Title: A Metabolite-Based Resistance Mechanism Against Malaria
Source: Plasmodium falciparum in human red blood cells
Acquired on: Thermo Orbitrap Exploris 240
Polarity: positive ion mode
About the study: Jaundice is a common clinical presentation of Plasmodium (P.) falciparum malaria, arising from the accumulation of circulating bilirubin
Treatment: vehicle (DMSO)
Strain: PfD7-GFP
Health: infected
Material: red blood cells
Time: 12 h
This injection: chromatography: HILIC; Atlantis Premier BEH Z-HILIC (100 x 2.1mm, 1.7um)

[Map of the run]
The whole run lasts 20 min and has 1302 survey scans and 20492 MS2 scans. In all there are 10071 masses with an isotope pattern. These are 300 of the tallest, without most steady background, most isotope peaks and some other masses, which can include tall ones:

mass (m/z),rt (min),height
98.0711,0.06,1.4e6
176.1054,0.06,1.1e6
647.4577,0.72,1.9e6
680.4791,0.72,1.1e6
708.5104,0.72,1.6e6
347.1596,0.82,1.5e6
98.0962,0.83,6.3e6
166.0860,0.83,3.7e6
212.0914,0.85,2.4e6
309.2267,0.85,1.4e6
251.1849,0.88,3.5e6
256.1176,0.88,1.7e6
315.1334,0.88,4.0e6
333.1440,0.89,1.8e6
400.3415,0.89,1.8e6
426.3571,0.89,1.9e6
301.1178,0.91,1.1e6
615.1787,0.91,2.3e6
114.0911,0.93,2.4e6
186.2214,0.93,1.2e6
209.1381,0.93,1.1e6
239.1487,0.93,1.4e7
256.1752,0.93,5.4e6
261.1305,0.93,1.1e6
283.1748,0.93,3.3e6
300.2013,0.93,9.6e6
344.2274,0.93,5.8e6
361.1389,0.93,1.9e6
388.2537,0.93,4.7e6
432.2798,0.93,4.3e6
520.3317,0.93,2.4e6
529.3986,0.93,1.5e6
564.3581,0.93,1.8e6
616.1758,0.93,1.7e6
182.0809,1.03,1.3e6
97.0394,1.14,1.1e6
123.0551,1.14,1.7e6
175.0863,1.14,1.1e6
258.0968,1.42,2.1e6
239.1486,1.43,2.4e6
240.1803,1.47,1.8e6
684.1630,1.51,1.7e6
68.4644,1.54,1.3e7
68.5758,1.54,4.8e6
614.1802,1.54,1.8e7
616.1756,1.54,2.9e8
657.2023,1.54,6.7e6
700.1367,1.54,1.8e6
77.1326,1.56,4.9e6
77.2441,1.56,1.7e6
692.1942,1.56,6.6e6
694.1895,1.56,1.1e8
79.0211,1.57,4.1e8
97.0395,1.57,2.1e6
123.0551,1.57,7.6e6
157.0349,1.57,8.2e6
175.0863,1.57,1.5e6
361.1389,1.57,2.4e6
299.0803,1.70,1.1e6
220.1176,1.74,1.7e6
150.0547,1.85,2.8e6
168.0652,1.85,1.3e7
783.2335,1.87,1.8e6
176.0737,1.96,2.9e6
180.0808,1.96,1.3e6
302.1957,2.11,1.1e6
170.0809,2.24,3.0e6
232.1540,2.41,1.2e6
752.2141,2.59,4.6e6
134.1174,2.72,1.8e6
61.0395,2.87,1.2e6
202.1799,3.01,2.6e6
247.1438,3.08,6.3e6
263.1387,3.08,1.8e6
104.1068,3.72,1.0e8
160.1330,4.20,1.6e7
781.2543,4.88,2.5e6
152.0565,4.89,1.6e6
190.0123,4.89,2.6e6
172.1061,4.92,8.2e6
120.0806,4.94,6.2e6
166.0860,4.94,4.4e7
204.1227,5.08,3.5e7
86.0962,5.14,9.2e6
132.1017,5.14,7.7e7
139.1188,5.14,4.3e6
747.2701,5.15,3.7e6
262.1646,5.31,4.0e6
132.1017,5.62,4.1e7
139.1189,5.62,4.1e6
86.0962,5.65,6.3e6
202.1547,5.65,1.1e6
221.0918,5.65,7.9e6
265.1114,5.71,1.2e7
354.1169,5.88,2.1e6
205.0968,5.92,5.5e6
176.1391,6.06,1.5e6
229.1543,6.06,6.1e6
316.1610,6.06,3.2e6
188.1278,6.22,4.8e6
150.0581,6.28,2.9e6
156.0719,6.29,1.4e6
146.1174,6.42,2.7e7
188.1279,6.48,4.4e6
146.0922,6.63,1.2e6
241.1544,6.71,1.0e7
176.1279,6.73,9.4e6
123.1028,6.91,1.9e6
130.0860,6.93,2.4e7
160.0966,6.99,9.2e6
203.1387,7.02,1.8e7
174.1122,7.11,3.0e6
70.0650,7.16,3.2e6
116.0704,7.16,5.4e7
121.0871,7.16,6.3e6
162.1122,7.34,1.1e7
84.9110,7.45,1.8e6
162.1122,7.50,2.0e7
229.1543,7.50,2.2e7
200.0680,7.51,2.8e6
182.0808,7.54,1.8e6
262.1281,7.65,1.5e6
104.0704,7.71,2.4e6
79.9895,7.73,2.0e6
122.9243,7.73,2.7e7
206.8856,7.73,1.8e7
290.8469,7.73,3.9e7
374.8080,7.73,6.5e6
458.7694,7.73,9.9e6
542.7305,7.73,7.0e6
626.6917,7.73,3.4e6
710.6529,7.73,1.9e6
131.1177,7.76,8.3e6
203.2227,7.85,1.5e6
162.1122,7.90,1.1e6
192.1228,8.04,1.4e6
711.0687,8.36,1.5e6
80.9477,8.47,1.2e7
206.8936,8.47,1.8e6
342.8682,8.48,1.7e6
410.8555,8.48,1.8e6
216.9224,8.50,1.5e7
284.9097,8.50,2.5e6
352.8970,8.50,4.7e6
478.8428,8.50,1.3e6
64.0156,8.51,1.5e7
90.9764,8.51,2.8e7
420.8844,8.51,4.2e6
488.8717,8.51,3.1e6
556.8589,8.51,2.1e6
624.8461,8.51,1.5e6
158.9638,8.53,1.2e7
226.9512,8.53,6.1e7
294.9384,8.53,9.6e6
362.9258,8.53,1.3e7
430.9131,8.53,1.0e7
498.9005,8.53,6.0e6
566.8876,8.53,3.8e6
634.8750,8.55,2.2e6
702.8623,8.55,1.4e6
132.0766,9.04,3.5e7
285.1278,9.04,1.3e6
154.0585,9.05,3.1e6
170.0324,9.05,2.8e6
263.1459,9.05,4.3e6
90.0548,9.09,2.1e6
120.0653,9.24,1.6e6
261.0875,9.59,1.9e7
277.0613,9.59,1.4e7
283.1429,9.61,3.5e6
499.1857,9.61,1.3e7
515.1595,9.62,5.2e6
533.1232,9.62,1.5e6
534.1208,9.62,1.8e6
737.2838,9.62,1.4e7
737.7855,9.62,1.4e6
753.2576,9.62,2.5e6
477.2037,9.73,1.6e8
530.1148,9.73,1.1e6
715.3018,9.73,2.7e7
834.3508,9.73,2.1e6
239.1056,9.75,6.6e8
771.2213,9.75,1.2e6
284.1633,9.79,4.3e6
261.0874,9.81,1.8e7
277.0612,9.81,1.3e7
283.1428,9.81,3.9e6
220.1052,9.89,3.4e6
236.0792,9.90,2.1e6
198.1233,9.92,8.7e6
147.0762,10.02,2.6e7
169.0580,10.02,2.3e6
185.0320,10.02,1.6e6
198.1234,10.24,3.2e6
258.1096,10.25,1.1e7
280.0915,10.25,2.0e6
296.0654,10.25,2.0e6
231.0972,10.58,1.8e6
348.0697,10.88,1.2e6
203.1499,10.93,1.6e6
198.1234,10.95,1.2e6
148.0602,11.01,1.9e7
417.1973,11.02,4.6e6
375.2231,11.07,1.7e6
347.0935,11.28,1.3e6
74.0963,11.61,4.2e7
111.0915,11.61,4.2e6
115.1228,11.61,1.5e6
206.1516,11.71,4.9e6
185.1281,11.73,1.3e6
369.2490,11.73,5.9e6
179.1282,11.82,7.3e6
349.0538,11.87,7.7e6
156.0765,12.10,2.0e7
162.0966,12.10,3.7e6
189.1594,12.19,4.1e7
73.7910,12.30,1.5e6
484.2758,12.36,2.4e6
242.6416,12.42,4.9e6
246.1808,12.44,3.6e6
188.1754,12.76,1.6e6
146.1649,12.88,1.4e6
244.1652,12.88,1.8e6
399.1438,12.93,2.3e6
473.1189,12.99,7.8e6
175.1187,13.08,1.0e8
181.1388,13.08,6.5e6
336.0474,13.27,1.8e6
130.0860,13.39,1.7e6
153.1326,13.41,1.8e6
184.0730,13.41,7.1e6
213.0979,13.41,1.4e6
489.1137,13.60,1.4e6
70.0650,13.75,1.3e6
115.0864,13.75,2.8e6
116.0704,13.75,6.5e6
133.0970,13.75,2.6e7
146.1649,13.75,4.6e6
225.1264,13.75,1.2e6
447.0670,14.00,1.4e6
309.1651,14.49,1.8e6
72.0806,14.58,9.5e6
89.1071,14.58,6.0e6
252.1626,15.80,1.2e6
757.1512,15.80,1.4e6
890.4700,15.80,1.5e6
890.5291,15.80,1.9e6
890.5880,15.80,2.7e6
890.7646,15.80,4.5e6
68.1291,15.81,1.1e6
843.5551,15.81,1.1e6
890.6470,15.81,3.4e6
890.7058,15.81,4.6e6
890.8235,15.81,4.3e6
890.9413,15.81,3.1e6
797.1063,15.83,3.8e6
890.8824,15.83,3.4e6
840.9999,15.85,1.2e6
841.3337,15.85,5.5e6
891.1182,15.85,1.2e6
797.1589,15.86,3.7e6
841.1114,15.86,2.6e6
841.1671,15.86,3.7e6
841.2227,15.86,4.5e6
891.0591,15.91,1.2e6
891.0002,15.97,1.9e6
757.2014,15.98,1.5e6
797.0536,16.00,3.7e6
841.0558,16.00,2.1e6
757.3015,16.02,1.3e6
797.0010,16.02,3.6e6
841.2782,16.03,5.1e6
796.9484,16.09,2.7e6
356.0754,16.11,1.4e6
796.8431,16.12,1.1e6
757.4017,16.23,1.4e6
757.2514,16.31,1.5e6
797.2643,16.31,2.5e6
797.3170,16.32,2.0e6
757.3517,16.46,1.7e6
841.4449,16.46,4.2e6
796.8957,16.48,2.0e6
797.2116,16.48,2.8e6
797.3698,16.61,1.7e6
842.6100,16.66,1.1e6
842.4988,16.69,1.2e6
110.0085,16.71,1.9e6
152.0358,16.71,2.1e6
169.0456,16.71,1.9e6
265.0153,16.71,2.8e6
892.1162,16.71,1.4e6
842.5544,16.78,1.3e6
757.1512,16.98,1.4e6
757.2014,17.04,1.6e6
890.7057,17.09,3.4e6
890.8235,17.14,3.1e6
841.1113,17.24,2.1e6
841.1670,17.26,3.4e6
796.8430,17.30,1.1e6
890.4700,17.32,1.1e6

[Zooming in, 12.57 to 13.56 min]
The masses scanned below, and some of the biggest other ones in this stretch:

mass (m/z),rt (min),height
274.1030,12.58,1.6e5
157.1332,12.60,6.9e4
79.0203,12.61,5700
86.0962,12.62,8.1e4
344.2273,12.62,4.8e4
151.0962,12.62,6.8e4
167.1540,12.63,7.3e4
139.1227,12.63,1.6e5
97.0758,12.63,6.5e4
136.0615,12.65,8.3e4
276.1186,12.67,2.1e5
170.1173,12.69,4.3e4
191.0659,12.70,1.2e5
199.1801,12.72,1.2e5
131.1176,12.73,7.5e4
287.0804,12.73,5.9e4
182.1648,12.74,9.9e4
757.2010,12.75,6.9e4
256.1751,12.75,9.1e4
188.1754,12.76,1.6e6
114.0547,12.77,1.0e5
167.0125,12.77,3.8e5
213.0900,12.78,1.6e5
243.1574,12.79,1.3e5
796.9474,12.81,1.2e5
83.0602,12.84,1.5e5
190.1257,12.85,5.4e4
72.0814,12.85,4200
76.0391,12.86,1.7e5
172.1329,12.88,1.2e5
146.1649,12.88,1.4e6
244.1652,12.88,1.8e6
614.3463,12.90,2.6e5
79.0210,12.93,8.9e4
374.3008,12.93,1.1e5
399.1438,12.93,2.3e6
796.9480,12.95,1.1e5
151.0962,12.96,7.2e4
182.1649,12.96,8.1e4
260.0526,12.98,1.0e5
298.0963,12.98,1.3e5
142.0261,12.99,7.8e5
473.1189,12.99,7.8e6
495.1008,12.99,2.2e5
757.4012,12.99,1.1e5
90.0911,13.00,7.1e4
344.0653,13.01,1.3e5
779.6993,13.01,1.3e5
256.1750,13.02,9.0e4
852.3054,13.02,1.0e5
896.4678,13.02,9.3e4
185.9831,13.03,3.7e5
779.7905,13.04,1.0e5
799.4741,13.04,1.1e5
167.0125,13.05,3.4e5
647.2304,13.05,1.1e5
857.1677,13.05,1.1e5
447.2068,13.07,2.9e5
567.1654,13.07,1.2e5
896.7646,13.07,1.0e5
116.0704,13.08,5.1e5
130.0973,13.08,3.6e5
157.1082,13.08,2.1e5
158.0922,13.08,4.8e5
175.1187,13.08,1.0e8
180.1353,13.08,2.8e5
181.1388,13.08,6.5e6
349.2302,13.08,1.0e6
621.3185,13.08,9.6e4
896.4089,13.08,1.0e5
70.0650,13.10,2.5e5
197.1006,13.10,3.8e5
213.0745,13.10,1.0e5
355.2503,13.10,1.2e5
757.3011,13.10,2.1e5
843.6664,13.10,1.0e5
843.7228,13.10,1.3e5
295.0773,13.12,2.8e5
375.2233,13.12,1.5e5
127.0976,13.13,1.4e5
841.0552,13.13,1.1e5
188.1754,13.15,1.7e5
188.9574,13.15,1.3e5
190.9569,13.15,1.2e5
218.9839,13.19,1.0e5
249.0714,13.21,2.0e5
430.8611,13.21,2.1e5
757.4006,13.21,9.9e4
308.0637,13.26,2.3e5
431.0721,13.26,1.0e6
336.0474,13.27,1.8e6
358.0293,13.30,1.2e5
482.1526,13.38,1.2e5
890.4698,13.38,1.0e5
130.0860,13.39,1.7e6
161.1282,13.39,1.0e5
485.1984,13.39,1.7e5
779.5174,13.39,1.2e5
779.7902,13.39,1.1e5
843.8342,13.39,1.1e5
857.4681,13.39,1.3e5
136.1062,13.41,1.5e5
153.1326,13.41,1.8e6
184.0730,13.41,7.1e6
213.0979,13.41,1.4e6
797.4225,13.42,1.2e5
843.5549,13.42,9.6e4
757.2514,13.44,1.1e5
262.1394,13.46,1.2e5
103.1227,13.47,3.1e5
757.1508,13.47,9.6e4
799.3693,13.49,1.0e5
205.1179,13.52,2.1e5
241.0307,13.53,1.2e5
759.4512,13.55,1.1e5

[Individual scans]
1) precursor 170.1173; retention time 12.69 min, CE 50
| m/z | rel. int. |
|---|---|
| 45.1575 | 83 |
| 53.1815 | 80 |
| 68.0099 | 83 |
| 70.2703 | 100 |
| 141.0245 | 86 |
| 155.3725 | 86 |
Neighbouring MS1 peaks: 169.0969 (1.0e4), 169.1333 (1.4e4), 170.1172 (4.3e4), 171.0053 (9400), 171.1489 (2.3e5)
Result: Best ion formula, uncertain: C9H16NO2+. This scan alone may not settle the call. Much of the strong signal is not assigned to this ion.

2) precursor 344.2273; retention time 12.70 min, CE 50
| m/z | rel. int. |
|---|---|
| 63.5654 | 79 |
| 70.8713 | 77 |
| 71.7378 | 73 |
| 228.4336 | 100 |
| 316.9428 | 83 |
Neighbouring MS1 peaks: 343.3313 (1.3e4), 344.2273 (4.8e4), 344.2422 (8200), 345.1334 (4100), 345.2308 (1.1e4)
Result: Best ion formula, uncertain: C14H34NO8+. This scan alone may not settle the call. Much of the strong signal is not assigned to this ion.

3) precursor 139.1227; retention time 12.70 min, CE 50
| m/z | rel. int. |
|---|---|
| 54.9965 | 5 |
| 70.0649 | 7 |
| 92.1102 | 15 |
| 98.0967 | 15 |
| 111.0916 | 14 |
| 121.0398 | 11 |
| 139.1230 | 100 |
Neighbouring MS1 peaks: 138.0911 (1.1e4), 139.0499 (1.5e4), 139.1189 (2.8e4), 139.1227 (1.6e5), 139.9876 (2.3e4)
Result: Ion formula C8H15N2+; adduct and structure open. Confidence 0.99.
Peak formulas, by exact mass: 70.0649 C4H8N+ loss of C4H7N; 98.0967 C6H12N+ loss of C2H3N; 111.0916 C6H11N2+ loss of C2H4; 139.1230 precursor

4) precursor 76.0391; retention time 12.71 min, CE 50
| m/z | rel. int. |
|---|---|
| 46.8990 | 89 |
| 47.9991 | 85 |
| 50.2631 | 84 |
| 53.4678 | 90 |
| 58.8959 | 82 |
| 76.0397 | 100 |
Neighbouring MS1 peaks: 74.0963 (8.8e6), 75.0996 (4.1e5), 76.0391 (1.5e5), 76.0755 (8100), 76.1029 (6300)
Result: Best ion formula, uncertain: C2H6NO2+. Much of the strong signal is not assigned to this ion.

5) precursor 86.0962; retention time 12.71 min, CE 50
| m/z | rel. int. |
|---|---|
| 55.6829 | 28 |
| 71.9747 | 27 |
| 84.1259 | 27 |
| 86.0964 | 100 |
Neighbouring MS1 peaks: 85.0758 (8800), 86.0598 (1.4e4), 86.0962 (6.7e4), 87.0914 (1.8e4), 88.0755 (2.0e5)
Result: Ion formula C5H12N+; adduct and structure open. This scan alone may not settle the call.

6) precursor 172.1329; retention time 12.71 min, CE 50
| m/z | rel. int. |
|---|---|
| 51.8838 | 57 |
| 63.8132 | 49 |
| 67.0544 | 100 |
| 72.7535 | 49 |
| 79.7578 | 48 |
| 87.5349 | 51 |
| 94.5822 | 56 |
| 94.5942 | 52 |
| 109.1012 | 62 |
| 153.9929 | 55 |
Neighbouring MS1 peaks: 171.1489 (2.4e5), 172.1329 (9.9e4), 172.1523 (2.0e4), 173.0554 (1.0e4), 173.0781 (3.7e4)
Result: Ion formula C9H18NO2+; adduct and structure open. Much of the strong signal is not assigned to this ion.

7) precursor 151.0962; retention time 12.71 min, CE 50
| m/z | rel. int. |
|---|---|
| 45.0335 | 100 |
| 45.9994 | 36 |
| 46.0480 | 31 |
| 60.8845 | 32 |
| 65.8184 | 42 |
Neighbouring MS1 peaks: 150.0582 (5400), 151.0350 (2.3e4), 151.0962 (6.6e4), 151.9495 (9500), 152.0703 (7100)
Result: Likely formula C6H14O4 ([M+H]+, ion C6H15O4+). Much of the strong signal is not assigned to this ion.

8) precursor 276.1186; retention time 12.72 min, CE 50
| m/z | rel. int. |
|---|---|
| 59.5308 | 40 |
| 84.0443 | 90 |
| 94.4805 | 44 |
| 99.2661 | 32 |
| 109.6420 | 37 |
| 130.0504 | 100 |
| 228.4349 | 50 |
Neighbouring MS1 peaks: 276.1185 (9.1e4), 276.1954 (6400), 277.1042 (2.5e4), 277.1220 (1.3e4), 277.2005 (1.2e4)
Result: Ion formula C10H18N3O6+; adduct and structure open. Much of the strong signal is not assigned to this ion.

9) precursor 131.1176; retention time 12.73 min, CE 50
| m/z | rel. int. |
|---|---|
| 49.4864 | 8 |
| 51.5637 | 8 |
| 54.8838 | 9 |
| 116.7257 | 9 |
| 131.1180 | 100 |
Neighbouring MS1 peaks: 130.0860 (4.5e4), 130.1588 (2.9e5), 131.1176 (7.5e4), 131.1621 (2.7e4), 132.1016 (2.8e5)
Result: Ion formula C6H15N2O+; adduct and structure open. This scan alone may not settle the call.

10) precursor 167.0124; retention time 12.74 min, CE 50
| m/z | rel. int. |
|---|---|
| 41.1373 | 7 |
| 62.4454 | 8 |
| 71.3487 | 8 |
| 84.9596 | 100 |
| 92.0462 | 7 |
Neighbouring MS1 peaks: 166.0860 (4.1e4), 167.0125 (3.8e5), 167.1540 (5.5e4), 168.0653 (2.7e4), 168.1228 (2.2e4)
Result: Likely inorganic or metal-containing ion. This scan alone may not settle the call. Confidence 0.78.

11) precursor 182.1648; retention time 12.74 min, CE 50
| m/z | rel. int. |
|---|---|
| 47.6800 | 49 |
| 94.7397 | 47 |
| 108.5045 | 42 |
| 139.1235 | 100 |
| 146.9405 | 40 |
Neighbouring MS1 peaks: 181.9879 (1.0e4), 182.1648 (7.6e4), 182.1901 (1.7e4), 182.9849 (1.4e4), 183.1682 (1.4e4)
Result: Ion formula C10H20N3+; adduct and structure open. This scan alone may not settle the call. Much of the strong signal is not assigned to this ion.

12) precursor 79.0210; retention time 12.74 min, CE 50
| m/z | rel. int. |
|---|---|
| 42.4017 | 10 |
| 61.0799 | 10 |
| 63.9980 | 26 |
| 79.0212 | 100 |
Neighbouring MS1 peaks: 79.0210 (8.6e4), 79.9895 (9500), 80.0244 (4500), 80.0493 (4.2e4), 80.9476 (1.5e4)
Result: Likely Dimethyl sulfoxide, C[S+](C)[O-] (C2H6OS, [M+H]+). This scan alone may not settle the call. Confidence 0.84.
Possible structures for C2H6OS [M+H]+ (probability): Dimethyl sulfoxide, C[S+](C)[O-], p=84%; none of these, p=16%

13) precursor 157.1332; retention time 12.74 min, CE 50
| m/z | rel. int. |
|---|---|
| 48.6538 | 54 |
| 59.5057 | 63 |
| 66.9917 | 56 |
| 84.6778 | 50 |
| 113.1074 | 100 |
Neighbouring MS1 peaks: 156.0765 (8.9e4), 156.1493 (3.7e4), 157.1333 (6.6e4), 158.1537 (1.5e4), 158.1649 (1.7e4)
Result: Ion formula C8H17N2O+; adduct and structure open. This scan alone may not settle the call. Much of the strong signal is not assigned to this ion.

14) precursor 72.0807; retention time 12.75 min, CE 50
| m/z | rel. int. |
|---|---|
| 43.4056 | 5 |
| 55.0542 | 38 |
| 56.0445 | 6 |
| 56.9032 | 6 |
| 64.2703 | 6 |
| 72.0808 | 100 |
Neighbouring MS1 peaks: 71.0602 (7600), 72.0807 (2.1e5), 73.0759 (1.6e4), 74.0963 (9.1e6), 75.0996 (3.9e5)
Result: Ion formula C4H10N+; adduct and structure open. Confidence 1.00.
Peak formulas, by exact mass: 55.0542 C4H7+ loss of NH3; 72.0808 precursor

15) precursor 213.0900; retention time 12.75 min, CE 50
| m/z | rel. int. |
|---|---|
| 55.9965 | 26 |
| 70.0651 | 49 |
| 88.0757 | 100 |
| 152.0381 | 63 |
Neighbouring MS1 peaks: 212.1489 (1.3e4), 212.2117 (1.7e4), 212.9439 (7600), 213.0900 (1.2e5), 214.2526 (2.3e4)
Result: Likely 2-[2-(2-hydroxyethylamino)ethylamino]ethanesulfonic acid, O=S(=O)(O)CCNCCNCCO (C6H16N2O4S, [M+H]+). Confidence 0.74. Class: Organic sulfonic acids and derivatives.
Possible structures for C6H16N2O4S [M+H]+ (probability): 2-[2-(2-hydroxyethylamino)ethylamino]ethanesulfonic acid, O=S(=O)(O)CCNCCNCCO, p=74%; none of these, p=26%
Peak formulas, by exact mass: 70.0651 C4H8N+; 88.0757 C4H10NO+ (piece *CCNCCO); 152.0381 C4H10NO3S+ (piece *CCNCCS(=O)(=O)O)

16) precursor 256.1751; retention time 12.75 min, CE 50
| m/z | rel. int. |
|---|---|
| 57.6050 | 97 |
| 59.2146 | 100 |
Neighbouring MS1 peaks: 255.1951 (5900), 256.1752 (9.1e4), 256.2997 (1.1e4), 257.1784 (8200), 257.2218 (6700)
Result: Ion formula C10H26NO6+; adduct and structure open. Another ion of the same compound would help confirm this. Much of the strong signal is not assigned to this ion.

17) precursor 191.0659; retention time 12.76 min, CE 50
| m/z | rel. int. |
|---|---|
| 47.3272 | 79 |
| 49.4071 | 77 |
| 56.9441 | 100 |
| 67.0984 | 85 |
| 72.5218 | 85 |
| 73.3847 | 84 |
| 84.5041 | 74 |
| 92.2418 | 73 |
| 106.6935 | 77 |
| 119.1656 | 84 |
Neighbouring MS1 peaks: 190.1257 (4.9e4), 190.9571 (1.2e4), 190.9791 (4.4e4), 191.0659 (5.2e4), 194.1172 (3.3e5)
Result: Ion formula C6H11N2O5+; adduct and structure open. This scan alone may not settle the call. Much of the strong signal is not assigned to this ion. The spectrum may be mixed.

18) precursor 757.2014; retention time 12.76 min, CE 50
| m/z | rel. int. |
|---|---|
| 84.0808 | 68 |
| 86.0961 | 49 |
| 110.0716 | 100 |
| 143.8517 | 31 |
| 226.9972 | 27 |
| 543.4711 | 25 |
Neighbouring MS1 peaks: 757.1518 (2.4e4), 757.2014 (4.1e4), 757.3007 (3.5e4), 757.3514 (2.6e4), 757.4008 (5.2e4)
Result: Low-mass fragments fit 110.0716 C5H8N3+, 86.0961 C5H12N+, 84.0808 C5H10N+. No confident formula. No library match. The spectrum may be mixed.

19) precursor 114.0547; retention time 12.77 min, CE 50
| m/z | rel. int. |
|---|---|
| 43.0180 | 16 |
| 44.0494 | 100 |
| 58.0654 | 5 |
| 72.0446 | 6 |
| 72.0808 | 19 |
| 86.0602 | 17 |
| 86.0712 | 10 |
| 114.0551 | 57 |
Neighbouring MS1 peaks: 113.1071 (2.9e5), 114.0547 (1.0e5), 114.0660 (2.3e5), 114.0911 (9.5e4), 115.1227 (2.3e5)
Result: Ion formula C5H8NO2+; adduct and structure open. Confidence 1.00. The spectrum may be mixed.
Possible structures (probability): N-acetylalanine, CC(=O)NC(C)C(=O)O as [M+H-H2O]+, p=27%; 1-methylpyrrole-2,4-diol, Cn1cc(O)cc1O as [M+H]+, p=4%; none of these, p=69%
Peak formulas, by exact mass: 43.0180 C2H3O+ loss of C3H5NO; 44.0494 C2H6N+ loss of C3H2O2; 58.0654 C3H8N+ loss of C2O2; 72.0446 C3H6NO+ loss of C2H2O; 86.0602 C4H8NO+ loss of CO; 114.0551 precursor

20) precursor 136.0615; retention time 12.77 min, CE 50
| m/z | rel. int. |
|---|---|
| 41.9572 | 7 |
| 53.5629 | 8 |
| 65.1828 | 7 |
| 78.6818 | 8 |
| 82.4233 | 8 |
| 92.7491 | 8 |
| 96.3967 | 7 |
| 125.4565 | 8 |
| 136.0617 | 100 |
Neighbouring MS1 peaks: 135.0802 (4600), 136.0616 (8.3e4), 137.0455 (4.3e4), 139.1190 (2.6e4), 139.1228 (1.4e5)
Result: Ion formula C5H6N5+; adduct and structure open. This scan alone may not settle the call.

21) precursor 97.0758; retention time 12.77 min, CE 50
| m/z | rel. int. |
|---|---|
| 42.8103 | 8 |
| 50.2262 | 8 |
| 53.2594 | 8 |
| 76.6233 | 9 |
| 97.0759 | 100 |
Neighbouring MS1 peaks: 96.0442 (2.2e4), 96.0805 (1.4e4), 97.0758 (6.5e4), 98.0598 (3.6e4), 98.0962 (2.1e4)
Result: Best ion formula, uncertain: C5H9N2+. This scan alone may not settle the call.

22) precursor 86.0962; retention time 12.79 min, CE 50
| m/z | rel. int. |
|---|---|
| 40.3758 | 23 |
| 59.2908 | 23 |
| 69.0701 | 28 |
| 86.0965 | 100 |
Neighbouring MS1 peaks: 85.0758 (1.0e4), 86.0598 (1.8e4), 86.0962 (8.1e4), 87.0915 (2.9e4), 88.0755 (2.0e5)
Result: Ion formula C5H12N+; adduct and structure open. This scan alone may not settle the call.

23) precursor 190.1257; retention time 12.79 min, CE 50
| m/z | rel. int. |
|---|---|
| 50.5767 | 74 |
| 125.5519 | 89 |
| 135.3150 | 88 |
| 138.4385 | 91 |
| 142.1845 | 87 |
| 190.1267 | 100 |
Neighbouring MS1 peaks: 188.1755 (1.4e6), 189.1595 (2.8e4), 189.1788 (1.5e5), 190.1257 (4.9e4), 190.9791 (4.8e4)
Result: Ion formula C9H20NOS+; adduct and structure open. This scan alone may not settle the call. Much of the strong signal is not assigned to this ion.

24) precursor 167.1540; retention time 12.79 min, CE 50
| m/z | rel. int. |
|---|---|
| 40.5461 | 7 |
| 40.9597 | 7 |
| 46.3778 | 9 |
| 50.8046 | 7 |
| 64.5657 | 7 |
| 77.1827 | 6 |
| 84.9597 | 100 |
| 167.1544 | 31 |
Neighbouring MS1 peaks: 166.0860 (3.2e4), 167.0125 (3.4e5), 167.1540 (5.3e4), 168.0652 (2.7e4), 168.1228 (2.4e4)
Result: Likely inorganic or metal-containing ion. This scan alone may not settle the call. Confidence 0.78. The spectrum may be mixed.

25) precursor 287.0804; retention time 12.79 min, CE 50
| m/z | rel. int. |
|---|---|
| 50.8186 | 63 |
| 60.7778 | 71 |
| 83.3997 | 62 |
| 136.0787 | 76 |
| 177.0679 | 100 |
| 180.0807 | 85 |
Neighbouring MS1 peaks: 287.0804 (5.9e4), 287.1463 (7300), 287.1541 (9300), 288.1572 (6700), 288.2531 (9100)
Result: [M+H]+ of C9H20O6P2; best candidate, uncertain: CCC1(COP(C)(=O)OC)COP(C)(=O)OC1. Much of the strong signal is not assigned to this ion.

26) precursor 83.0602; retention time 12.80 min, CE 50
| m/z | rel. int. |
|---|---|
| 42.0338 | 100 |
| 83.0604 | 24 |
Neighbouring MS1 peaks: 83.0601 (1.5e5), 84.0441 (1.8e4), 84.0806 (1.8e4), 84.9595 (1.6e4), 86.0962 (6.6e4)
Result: Ion formula C4H7N2+; adduct and structure open. This scan alone may not settle the call. Confidence 0.98.
Peak formulas, by exact mass: 42.0338 C2H4N+ loss of C2H3N; 83.0604 precursor

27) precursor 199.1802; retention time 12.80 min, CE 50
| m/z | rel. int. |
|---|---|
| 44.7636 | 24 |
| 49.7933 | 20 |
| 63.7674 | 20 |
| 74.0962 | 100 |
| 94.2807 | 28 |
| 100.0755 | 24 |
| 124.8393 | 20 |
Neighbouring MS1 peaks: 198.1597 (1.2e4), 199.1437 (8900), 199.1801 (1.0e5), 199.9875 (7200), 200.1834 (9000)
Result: Likely formula C11H22N2O ([M+H]+, ion C11H23N2O+). Confidence 0.91. Class: Organic carbonic acids and derivatives.
Possible structures for C11H22N2O [M+H]+ (probability): 3-cyclohexyl-1,1-diethylurea, CCN(CC)C(=O)NC1CCCCC1, p=37%; none of these, p=63%
Peak formulas, by exact mass: 74.0962 C4H12N+; 100.0755 C5H10NO+ loss of C6H13N

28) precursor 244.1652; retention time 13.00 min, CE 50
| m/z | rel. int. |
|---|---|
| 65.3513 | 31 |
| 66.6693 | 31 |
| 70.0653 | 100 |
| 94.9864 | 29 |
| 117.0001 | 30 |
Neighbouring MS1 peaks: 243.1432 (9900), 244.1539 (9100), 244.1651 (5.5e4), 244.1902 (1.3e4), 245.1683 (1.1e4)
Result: Best ion formula, uncertain: C11H22N3O3+. Much of the strong signal is not assigned to this ion.

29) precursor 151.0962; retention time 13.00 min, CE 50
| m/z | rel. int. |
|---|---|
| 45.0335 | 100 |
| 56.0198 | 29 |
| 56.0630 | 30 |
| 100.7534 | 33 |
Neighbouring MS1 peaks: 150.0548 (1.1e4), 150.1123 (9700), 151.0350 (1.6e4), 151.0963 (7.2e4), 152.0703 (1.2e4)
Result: Likely formula C6H14O4 ([M+H]+, ion C6H15O4+). Confidence 0.81.
Possible structures for C6H14O4 [M+H]+ (probability): Triethylene glycol, OCCOCCOCCO, p=35%; 2,4-dimethoxybutane-1,3-diol, COCC(O)C(CO)OC, p=4%; none of these, p=61%
Peak formulas, by exact mass: 45.0335 C2H5O+

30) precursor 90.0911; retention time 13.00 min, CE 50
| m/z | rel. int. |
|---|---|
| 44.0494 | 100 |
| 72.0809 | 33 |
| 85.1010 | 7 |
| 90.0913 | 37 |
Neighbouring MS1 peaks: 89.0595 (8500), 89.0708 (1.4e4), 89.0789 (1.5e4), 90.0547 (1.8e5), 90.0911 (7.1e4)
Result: Likely formula C4H11NO ([M+H]+, ion C4H12NO+). Confidence 0.83. The spectrum may be mixed.
Possible structures for C4H11NO [M+H]+ (probability): Dimethylethanolamine, CN(C)CCO, p=41%; 2-(ethylamino)ethanol, CCNCCO, p=10%; propan-2-yloxymethanamine, CC(C)OCN, p=4%; none of these, p=45%
Peak formulas, by exact mass: 44.0494 C2H6N+ loss of C2H6O; 72.0809 C4H10N+ loss of H2O; 90.0913 precursor

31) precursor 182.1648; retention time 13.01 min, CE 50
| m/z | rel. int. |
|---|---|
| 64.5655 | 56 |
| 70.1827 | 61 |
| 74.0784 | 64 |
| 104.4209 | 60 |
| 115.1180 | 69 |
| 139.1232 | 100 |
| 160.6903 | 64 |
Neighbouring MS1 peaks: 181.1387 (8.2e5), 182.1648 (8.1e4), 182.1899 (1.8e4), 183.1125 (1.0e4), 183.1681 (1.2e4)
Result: Ion formula C10H20N3+; adduct and structure open. This scan alone may not settle the call. Much of the strong signal is not assigned to this ion.

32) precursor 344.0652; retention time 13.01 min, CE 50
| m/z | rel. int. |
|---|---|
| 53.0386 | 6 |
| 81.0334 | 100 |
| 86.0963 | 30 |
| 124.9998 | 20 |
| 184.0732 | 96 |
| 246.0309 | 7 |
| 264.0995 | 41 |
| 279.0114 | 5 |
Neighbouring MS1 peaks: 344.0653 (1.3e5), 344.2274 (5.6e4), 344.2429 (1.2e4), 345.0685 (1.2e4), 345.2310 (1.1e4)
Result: Precursor loses HPO3 to 264.0995. Ranked ion formulas (unconfirmed): C10H20NO8P2+, score 0.85. Under C10H20NO8P2+: assigned product ions: 264.0995 C10H19NO5P+, 184.0732 C5H15NO4P+, 124.9998 C2H6O4P+, 86.0963 C5H12N+, 81.0334 C5H5O+, 53.0386 C4H5+. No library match.

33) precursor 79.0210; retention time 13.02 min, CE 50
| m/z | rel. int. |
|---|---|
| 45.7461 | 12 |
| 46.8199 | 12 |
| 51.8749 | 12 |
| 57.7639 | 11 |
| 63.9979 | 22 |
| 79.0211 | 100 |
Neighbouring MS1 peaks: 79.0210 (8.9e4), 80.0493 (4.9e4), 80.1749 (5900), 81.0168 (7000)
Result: Ion formula C2H7OS+; adduct and structure open. This scan alone may not settle the call.

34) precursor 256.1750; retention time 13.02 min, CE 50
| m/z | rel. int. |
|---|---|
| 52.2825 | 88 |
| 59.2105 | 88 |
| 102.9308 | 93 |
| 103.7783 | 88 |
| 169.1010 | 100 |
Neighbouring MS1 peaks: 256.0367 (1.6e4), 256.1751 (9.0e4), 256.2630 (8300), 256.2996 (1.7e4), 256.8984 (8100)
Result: Best ion formula, uncertain: C10H26NO6+. Another ion of the same compound would help confirm this. Much of the strong signal is not assigned to this ion.

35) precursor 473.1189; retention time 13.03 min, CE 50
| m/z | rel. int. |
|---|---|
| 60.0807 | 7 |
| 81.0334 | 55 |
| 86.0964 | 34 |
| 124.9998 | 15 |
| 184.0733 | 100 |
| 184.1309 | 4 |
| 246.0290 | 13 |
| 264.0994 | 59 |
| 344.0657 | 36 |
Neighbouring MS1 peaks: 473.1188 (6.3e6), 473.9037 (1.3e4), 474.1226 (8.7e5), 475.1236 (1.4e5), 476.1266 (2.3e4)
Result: Likely formula C14H26N4O10P2 ([M+H]+, ion C14H27N4O10P2+). Confidence 0.78. Class: Organooxygen compounds.
Possible structures for C14H26N4O10P2 [M+H]+ (probability): C[N+](C)(C)CCOP(=O)(O)OP(=O)([O-])OCC1OC(n2ccc(N)nc2=O)CC1O, p=31%; none of these, p=69%
Peak formulas, by exact mass: 60.0807 C3H10N+; 81.0334 C5H5O+; 86.0964 C5H12N+; 124.9998 C2H6O4P+; 184.0733 C5H15NO4P+; 264.0994 C10H19NO5P+; 344.0657 C10H20NO8P2+

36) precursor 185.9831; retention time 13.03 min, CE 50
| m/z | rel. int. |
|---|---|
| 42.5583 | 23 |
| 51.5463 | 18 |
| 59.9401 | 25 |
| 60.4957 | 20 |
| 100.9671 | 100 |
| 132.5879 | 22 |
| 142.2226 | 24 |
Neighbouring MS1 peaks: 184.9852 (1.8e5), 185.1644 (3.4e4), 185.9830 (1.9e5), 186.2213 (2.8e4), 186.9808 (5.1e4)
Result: Likely inorganic or metal-containing ion. This scan alone may not settle the call. Confidence 0.78.

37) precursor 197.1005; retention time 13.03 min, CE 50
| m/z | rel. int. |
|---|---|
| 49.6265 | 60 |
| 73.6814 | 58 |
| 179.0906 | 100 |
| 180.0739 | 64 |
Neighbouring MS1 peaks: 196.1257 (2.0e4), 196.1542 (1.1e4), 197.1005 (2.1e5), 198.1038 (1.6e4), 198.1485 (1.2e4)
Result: Likely formula C6H14N4O2 ([M+Na]+, ion C6H14N4NaO2+). Confidence 0.77.
Possible structures for C6H14N4O2 [M+Na]+ (probability): Arginine, NC(N)=NCCCC(N)C(=O)O, p=15%; none of these, p=85%
Peak formulas, by exact mass: 179.0906 C6H12N4NaO+ loss of H2O; 180.0739 C6H11N3NaO2+ loss of NH3

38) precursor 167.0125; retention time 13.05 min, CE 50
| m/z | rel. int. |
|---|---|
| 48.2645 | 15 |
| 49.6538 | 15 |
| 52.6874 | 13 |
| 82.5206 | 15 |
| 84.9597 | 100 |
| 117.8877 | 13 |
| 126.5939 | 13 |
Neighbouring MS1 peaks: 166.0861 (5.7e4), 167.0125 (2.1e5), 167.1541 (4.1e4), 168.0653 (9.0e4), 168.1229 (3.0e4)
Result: Likely inorganic or metal-containing ion. This scan alone may not settle the call. Confidence 0.78.

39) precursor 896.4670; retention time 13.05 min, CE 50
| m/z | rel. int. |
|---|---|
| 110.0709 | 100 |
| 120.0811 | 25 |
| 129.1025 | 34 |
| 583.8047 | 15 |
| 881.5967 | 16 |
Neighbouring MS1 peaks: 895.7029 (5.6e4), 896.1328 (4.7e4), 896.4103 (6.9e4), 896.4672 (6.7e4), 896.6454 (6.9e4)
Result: Low-mass fragments fit 129.1025 C6H13N2O+, 120.0811 C8H10N+, 110.0709 C5H8N3+. No confident formula. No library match. The spectrum may be mixed.

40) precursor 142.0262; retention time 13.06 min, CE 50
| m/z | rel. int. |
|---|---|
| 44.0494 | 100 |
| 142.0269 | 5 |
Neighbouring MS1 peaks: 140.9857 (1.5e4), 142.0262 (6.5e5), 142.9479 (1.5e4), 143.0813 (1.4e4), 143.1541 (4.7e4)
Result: [M+H]+ of C2H8NO4P; best candidate, uncertain: Ethanolamine phosphate, NCCOP(=O)(O)O. This scan alone may not settle the call. Confidence 0.56.
Possible structures for C2H8NO4P [M+H]+ (probability): Ethanolamine phosphate, NCCOP(=O)(O)O, p=56%; none of these, p=44%
Peak formulas, by exact mass: 44.0494 C2H6N+ loss of H3PO4; 142.0269 precursor

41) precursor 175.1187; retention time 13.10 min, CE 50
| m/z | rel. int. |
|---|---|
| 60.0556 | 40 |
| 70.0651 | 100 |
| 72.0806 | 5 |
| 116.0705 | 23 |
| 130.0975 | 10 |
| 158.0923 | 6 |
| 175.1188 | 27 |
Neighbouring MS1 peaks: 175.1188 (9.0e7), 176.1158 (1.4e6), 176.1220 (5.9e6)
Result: Comes out with scan 37, and together they fit one molecule, C6H14N4O2, as [M+Na]+ there and [M+H]+ here. [M+H]+, C6H14N4O2, N=C(N)NCCCC(N)C(=O)O, Arginine [level 2].
Peak formulas, by exact mass: 70.0651 C4H8N+; 72.0806 C4H10N+; 116.0705 C5H10NO2+ (piece *CCCC(N)C(=O)O); 130.0975 C5H12N3O+ loss of CH3NO; 158.0923 C6H12N3O2+ loss of NH3; 175.1188 precursor

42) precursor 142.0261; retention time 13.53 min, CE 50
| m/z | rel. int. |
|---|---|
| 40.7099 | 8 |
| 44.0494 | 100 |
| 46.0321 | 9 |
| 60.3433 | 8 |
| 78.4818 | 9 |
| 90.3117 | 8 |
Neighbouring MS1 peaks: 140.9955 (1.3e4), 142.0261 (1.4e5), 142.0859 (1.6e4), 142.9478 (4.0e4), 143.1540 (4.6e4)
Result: [M+H]+ of C2H8NO4P; best candidate, uncertain: Ethanolamine phosphate, NCCOP(=O)(O)O. This scan alone may not settle the call. Confidence 0.59.
Possible structures for C2H8NO4P [M+H]+ (probability): Ethanolamine phosphate, NCCOP(=O)(O)O, p=59%; none of these, p=41%
Peak formulas, by exact mass: 44.0494 C2H6N+ loss of H3PO4

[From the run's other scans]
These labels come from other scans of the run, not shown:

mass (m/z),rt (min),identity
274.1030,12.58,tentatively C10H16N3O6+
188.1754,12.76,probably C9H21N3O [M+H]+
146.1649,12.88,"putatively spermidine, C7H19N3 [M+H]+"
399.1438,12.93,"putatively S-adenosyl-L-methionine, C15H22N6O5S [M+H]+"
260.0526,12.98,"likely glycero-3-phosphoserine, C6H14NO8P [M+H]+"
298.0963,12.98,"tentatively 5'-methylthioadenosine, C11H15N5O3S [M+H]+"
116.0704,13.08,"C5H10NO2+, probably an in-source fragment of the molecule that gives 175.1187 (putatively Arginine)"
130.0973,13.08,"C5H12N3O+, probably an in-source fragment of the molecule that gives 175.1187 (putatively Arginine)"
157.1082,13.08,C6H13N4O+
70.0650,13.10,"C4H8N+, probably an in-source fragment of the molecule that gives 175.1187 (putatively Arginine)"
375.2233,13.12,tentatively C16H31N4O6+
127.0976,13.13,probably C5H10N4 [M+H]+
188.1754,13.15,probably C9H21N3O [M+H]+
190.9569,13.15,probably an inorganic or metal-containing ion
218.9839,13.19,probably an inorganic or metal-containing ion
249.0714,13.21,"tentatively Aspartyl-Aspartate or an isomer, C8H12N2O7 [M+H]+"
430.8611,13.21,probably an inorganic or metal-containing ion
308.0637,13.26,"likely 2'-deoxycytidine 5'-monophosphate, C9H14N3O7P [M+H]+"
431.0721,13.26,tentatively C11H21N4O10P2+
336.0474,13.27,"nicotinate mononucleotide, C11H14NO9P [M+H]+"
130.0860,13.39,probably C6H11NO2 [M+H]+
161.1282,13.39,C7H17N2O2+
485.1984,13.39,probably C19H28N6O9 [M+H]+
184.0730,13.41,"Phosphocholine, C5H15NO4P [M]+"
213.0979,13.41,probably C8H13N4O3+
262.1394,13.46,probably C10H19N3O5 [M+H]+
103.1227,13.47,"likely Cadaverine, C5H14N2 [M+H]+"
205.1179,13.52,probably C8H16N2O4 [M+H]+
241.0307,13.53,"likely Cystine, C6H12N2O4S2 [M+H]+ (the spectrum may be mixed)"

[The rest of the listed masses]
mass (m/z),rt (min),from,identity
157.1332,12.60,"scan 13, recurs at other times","probably C8H17N2O+ (the spectrum may be mixed) (perhaps background, or a peak's tail)"
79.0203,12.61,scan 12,"likely Dimethyl sulfoxide, C2H6OS [M+H]+, usually a lab contaminant"
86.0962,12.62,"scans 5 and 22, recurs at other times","probably C5H12N+ (perhaps background, or a peak's tail)"
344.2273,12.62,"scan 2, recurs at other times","tentatively C14H34NO8+ (the spectrum may be mixed) (perhaps background, or a peak's tail)"
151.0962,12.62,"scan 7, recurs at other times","probably C6H14O4 [M+H]+ (the spectrum may be mixed) (perhaps background, or a peak's tail)"
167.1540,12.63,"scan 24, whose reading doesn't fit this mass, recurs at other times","unknown (perhaps background, or a peak's tail)"
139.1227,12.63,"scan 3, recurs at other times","C8H15N2+ (perhaps background, or a peak's tail)"
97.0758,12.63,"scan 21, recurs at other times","tentatively C5H9N2+ (perhaps background, or a peak's tail)"
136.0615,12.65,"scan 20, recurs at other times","probably C5H6N5+ (perhaps background, or a peak's tail)"
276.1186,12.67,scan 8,probably C10H18N3O6+ (the spectrum may be mixed)
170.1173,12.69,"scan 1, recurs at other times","tentatively C9H16NO2+ (the spectrum may be mixed) (perhaps background, or a peak's tail)"
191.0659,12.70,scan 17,probably C6H11N2O5+ (the spectrum may be mixed)
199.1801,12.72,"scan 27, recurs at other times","probably C11H22N2O [M+H]+ (perhaps background, or a peak's tail)"
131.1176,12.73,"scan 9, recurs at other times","probably C6H15N2O+ (perhaps background, or a peak's tail)"
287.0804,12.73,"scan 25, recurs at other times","tentatively CCC1(COP(C)(=O)OC)COP(C)(=O)OC1, C9H20O6P2 [M+H]+ (the spectrum may be mixed), usually a lab contaminant (perhaps background, or a peak's tail)"
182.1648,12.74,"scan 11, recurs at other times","probably C10H20N3+ (the spectrum may be mixed) (perhaps background, or a peak's tail)"
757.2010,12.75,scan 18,unknown
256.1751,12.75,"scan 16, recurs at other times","probably C10H26NO6+ (the spectrum may be mixed) (perhaps background, or a peak's tail)"
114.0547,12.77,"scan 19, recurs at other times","C5H8NO2+ (the spectrum may be mixed) (perhaps background, or a peak's tail)"
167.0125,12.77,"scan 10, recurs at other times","probably an inorganic or metal-containing ion (perhaps background, or a peak's tail)"
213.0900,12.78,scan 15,"likely 2-[2-(2-hydroxyethylamino)ethylamino]ethanesulfonic acid, C6H16N2O4S [M+H]+, usually a lab contaminant"
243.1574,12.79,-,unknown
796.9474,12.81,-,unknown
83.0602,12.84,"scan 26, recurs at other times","probably C4H7N2+ (perhaps background, or a peak's tail)"
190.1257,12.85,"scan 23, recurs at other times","probably C9H20NOS+ (the spectrum may be mixed) (perhaps background, or a peak's tail)"
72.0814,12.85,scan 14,C4H10N+
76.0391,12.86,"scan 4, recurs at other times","tentatively C2H6NO2+ (the spectrum may be mixed) (perhaps background, or a peak's tail)"
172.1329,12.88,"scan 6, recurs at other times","probably C9H18NO2+ (the spectrum may be mixed) (perhaps background, or a peak's tail)"
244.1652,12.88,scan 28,tentatively C11H22N3O3+ (the spectrum may be mixed)
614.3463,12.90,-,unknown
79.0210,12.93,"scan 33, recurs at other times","probably C2H7OS+ (perhaps background, or a peak's tail)"
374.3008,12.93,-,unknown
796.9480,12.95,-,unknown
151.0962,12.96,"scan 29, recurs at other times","probably C6H14O4 [M+H]+ (perhaps background, or a peak's tail)"
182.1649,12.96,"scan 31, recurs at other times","probably C10H20N3+ (the spectrum may be mixed) (perhaps background, or a peak's tail)"
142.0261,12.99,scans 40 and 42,"tentatively Ethanolamine phosphate, C2H8NO4P [M+H]+"
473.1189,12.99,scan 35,probably C14H26N4O10P2 [M+H]+
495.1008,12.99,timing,probably [M+Na]+ of the molecule that gives 473.1189 (C14H26N4O10P2)
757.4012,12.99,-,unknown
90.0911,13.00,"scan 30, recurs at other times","probably C4H11NO [M+H]+ (the spectrum may be mixed) (perhaps background, or a peak's tail)"
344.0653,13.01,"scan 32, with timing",probably an in-source fragment of the molecule that gives 473.1189 (C14H26N4O10P2)
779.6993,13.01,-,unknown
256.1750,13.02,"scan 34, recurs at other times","tentatively C10H26NO6+ (the spectrum may be mixed) (perhaps background, or a peak's tail)"
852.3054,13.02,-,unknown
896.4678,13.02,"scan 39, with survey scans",probably an isotope peak of 896.1357
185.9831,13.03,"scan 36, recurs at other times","probably an inorganic or metal-containing ion (perhaps background, or a peak's tail)"
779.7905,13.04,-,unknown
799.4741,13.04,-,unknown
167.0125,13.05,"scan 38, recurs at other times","probably an inorganic or metal-containing ion (perhaps background, or a peak's tail)"
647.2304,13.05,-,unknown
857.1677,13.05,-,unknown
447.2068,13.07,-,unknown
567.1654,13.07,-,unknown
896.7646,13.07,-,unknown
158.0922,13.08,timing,probably [M+H-NH3]+ of the molecule that gives 175.1187 (putatively Arginine)
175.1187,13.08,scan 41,"putatively Arginine, C6H14N4O2 [M+H]+"
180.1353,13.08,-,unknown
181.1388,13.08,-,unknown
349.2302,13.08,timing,probably [2M+H]+ of the molecule that gives 175.1187 (putatively Arginine)
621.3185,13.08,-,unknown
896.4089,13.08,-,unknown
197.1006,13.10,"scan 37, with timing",probably [M+Na]+ of the molecule that gives 175.1187 (putatively Arginine)
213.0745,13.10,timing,probably [M+K]+ of the molecule that gives 175.1187 (putatively Arginine)
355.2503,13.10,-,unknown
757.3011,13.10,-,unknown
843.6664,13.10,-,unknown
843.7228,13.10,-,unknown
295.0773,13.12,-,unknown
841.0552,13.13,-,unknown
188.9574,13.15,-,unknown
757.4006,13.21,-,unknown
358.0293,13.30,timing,probably [M+Na]+ of the molecule that gives 336.0474 (nicotinate mononucleotide)
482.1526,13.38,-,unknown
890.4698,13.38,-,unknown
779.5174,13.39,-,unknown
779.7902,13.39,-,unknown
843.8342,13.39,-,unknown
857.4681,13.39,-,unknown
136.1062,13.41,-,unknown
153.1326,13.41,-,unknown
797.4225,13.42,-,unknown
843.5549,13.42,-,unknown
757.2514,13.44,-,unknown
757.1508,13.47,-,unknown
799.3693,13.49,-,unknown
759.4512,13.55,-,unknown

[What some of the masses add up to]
- At 12.99 min, 3 masses probably come from one molecule, C14H26N4O10P2: 473.1189 [M+H]+, 495.1008 [M+Na]+ and 344.0653 fragment.
- At 13.08 min, 8 masses probably come from one molecule, putatively Arginine (C6H14N4O2): 175.1187 [M+H]+, 197.1006 [M+Na]+, 213.0745 [M+K]+, 349.2302 [2M+H]+, 158.0922 [M+H-NH3]+, 70.0650 fragment, 116.0704 fragment and 130.0973 fragment.
- At 13.27 min, 2 masses probably come from one molecule, nicotinate mononucleotide (C11H14NO9P): 336.0474 [M+H]+ and 358.0293 [M+Na]+.